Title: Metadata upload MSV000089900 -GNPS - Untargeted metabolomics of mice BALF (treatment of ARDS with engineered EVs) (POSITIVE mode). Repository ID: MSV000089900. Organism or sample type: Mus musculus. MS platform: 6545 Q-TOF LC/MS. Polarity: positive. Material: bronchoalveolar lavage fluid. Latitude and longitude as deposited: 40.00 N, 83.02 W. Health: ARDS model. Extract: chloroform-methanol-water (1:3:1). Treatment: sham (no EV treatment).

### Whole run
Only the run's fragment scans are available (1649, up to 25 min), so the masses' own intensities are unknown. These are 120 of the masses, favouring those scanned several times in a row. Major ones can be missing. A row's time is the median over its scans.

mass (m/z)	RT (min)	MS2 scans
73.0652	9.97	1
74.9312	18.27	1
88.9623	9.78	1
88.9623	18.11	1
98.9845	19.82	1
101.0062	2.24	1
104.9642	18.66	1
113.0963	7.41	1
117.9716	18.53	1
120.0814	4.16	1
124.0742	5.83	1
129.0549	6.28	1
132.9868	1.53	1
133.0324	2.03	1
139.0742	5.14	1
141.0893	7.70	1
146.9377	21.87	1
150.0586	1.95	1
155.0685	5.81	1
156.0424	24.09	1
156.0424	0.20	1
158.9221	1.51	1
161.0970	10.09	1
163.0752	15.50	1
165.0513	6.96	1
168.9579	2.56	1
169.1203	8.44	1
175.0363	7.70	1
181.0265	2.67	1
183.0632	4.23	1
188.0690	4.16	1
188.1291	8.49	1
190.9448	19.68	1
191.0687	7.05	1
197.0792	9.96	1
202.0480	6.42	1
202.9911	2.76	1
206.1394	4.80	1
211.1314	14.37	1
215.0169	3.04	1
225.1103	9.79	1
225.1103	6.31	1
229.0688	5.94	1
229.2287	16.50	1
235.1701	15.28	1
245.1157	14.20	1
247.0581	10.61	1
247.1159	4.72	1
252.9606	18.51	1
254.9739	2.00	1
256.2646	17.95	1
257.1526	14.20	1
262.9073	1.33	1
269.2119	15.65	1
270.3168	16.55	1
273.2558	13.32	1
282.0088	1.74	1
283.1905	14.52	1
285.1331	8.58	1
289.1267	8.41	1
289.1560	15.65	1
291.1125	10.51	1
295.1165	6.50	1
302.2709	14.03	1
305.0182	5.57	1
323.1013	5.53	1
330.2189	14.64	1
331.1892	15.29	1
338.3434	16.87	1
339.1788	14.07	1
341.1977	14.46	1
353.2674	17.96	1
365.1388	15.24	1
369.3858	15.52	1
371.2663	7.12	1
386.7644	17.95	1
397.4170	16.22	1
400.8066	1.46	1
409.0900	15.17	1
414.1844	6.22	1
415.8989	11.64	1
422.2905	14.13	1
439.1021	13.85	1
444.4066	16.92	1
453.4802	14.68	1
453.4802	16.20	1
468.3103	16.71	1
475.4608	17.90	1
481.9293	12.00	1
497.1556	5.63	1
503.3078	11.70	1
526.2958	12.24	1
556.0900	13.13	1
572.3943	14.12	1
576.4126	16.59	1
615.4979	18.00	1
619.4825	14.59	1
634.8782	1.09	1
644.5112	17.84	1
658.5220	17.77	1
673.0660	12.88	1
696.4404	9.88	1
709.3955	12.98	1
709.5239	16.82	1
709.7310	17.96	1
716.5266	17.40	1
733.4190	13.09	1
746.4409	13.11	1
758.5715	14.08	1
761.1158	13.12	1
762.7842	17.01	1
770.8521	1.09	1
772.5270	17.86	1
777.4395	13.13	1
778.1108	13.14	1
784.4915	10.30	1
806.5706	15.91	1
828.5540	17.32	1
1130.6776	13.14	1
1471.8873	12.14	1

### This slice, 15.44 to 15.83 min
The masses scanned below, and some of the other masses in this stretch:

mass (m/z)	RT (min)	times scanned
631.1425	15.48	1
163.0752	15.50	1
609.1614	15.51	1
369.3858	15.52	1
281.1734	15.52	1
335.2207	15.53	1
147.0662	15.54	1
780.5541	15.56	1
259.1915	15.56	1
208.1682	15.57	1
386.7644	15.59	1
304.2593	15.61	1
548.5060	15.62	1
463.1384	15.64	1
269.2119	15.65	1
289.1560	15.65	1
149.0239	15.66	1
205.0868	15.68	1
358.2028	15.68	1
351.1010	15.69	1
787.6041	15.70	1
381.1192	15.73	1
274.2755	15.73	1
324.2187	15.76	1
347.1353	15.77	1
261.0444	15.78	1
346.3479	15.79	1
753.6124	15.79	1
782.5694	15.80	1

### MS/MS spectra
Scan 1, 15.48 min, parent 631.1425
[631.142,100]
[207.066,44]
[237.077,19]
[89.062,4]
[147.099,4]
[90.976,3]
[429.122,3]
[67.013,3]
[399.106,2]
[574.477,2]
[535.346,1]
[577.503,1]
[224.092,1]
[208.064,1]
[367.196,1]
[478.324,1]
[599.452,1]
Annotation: Likely formula C31H28O13 ([M+Na]+, ion C31H28NaO13+). Another ion of the same compound would help confirm this.

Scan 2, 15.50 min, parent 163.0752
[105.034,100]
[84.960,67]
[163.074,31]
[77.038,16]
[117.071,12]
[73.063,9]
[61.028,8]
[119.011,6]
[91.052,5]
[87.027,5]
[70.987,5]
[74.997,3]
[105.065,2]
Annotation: Ion formula C10H11O2+; adduct and structure open.
Candidates for C10H12O3 [M+H-H2O]+, with the chance of each: 2-hydroxypropyl benzoate, CC(O)COC(=O)c1ccccc1, p=0.06; 3-hydroxypropyl benzoate, O=C(OCCCO)c1ccccc1, p=0.04; something else, p=0.90

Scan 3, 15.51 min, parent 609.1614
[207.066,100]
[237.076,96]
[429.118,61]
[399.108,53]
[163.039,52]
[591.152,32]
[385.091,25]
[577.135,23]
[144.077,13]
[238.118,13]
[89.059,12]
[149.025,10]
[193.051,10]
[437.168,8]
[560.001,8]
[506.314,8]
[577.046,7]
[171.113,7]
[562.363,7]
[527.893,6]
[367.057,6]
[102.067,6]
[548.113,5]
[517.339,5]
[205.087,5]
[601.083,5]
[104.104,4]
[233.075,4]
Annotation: Comes out with scan 1, and the two masses fit one molecule, C31H28O13, as [M+Na]+ there and [M+H]+ here. That would make the ion C31H29O13+.

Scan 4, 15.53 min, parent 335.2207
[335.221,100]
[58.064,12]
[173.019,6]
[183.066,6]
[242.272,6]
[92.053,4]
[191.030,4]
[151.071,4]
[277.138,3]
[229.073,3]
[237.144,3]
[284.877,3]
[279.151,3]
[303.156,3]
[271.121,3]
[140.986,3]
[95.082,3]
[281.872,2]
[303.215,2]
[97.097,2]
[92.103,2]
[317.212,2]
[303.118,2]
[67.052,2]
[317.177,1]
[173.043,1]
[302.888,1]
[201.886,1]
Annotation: Best ion formula, uncertain: C18H32NaO4+. This spectrum alone may not be enough to confirm it.

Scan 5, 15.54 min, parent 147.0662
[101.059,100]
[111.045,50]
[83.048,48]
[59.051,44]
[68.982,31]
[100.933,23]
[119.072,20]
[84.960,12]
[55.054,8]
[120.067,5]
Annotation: Mass differences fit 2 H2O to 111.045. Ion formula C6H11O4+; adduct and structure open. This scan alone may not settle the call.

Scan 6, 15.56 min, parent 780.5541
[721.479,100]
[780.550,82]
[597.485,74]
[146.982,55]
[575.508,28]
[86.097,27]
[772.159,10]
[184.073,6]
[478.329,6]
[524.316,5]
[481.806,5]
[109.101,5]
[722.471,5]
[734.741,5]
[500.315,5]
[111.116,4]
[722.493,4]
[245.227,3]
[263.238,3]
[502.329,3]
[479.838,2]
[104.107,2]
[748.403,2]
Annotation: Likely formula C42H80NO8P ([M+Na]+, ion C42H80NNaO8P+). Class: Glycerophospholipids.

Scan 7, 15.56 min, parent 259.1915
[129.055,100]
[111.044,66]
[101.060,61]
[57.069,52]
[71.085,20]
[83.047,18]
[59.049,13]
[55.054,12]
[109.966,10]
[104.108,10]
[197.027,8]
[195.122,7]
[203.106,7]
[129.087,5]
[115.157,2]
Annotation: [M+H]+ of C14H26O4; probably Mono(2-ethylhexyl) adipate, CCCCC(CC)COC(=O)CCCCC(=O)O or a near isomer. Class: Fatty Acyls.
Candidates for C14H26O4 [M+H]+, with the chance of each: Mono(2-ethylhexyl) adipate, CCCCC(CC)COC(=O)CCCCC(=O)O, p=0.39; Diisobutyl adipate, CC(C)COC(=O)CCCCC(=O)OCC(C)C, p=0.04; something else, p=0.57

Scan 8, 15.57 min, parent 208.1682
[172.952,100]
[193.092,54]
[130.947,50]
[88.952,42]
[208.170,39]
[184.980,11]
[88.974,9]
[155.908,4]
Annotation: Best ion formula, uncertain: C11H23NNaO+. Another ion of the same compound would help confirm this. Much of the strong signal is not assigned to this ion.

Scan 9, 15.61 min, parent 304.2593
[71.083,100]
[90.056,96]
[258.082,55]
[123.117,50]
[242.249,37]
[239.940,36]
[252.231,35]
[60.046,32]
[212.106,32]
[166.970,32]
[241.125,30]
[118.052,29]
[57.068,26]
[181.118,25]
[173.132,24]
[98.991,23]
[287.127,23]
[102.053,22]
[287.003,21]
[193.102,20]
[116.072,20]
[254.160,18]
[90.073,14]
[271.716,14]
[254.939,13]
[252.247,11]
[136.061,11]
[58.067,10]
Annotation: Unknown.

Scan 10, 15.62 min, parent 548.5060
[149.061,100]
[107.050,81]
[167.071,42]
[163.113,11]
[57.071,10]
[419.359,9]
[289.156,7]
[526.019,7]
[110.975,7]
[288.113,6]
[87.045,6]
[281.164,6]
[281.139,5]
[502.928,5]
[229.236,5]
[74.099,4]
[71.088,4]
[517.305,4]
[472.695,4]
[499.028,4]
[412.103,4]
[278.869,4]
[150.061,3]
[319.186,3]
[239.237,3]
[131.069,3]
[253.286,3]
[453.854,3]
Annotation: [M+NH4]+ of C35H62O3; probably Irganox 1076, CCCCCCCCCCCCCCCCCCOC(=O)CCc1cc(C(C)(C)C)c(O)c(C(C)(C)C)c1 or a near isomer. Class: Fatty Acyls. This scan alone may not settle the call.

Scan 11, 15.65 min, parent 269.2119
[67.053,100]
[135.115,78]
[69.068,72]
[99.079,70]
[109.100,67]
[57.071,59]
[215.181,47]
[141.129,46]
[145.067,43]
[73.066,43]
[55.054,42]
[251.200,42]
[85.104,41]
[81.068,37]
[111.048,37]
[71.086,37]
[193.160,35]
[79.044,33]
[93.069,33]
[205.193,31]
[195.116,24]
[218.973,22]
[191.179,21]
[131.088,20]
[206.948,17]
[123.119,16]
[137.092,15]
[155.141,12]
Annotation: Mass differences fit 3 H2O to 215.181. Ion formula C16H29O3+; adduct and structure open. Much of the strong signal is not assigned to this ion.

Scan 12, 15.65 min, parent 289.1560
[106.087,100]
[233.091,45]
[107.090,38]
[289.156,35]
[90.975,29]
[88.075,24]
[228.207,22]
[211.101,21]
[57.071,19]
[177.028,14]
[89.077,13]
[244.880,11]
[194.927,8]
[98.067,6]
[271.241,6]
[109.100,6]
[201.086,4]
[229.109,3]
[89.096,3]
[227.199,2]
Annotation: Best ion formula, uncertain: C12H27NaO4P+. Another ion of the same compound would help confirm this. Much of the strong signal is not assigned to this ion.

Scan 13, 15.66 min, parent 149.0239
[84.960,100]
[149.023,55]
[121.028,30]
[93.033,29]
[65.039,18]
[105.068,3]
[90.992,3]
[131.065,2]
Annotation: Mass differences fit CO to 121.028. Best ion formula, uncertain: C8H5O3+.

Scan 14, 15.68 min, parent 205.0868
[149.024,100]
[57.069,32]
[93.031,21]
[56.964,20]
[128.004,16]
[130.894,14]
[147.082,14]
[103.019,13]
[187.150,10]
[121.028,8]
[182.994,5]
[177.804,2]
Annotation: Mass differences fit C4H8 to 149.024. Ion formula C12H13O3+; adduct and structure open. This scan alone may not settle the call.

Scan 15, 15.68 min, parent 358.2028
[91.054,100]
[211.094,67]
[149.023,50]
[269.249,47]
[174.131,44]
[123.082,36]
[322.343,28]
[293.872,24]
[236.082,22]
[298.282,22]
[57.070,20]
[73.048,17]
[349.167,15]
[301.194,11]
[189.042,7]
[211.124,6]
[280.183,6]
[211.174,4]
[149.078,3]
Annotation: Best ion formula, uncertain: C21H28NO4+. Much of the strong signal is not assigned to this ion.

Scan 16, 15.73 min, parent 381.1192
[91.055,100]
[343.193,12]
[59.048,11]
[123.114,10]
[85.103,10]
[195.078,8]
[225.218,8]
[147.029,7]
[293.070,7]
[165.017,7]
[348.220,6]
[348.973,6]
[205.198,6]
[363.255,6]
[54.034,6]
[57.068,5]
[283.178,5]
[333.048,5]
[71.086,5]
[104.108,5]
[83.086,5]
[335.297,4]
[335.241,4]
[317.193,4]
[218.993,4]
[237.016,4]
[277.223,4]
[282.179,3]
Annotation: No annotation.

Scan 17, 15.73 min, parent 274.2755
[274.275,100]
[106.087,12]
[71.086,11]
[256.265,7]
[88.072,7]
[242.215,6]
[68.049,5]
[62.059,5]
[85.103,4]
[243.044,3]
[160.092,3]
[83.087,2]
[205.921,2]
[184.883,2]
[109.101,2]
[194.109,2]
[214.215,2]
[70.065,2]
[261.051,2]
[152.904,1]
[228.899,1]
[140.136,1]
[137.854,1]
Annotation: Mass differences fit H2O to 256.265. [M+H]+ of C16H35NO2; a weak lead is Lauryldiethanolamine, CCCCCCCCCCCCN(CCO)CCO or something close to it.

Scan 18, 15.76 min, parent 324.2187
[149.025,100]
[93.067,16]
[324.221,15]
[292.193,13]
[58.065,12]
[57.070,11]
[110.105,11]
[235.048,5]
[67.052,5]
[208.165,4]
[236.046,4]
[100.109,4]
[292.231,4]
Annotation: Mass differences fit CH4O to 292.193. Best ion formula, uncertain: C18H30NO4+.

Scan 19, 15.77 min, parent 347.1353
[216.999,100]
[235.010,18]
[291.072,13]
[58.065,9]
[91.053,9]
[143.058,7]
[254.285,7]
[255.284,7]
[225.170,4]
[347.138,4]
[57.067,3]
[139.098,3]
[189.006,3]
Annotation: Mass differences fit C4H8 to 291.072.

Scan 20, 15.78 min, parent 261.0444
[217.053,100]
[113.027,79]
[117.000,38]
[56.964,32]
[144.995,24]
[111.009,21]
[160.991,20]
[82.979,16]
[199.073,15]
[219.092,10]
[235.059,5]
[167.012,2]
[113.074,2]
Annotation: Reads as calcium adduct ion (CaC12H13O4+).

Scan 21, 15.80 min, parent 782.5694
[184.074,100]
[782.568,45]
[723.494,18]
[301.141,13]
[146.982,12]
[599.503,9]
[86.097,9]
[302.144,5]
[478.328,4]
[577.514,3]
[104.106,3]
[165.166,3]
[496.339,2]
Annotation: Mass differences fit C3H9N to 723.494. Best ion formula, uncertain: C42H82NNaO8P+.

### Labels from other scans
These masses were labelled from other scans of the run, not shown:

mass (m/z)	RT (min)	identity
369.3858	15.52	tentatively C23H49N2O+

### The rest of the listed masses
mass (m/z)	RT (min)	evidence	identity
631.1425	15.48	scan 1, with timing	probably [M+Na]+ of the molecule that gives 609.1614 (C31H28O13)
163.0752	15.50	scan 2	C10H11O2+
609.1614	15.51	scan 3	probably C31H28O13 [M+H]+
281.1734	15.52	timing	probably [M+Na]+ of the molecule that gives 259.1915 (likely Mono(2-ethylhexyl) adipate or an isomer), usually a lab contaminant
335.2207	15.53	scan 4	tentatively C18H32NaO4+
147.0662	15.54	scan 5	probably C6H11O4+
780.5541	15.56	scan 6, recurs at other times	probably C42H80NO8P [M+Na]+ (perhaps background, or a peak's tail)
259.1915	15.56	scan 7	likely Mono(2-ethylhexyl) adipate or an isomer, C14H26O4 [M+H]+, usually a lab contaminant
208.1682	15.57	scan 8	tentatively C11H23NNaO+ (the spectrum may be mixed)
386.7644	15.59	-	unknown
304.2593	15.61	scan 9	unknown
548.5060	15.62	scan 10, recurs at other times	likely Irganox 1076 or an isomer, C35H62O3 [M+NH4]+, usually a lab contaminant (perhaps background, or a peak's tail)
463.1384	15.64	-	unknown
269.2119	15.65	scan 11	probably C16H29O3+ (the spectrum may be mixed)
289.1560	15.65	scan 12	tentatively C12H27NaO4P+ (the spectrum may be mixed)
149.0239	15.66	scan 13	tentatively C8H5O3+
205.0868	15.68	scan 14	probably C12H13O3+
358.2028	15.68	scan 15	tentatively C21H28NO4+ (the spectrum may be mixed)
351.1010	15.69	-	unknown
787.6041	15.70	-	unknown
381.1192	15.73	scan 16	unknown
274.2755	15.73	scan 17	tentatively Lauryldiethanolamine or an isomer, C16H35NO2 [M+H]+, usually a lab contaminant
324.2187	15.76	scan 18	tentatively C18H30NO4+
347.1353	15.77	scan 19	unknown
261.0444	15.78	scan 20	probably a calcium adduct ion
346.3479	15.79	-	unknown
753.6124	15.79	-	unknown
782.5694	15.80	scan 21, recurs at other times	tentatively C42H82NNaO8P+ (perhaps background, or a peak's tail)

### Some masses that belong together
- At 15.51 min, 2 masses probably come from one molecule, C31H28O13: 609.1614 [M+H]+ and 631.1425 [M+Na]+.
- At 15.56 min, 2 masses probably come from one molecule, likely Mono(2-ethylhexyl) adipate or an isomer (C14H26O4), usually a lab contaminant: 259.1915 [M+H]+ and 281.1734 [M+Na]+.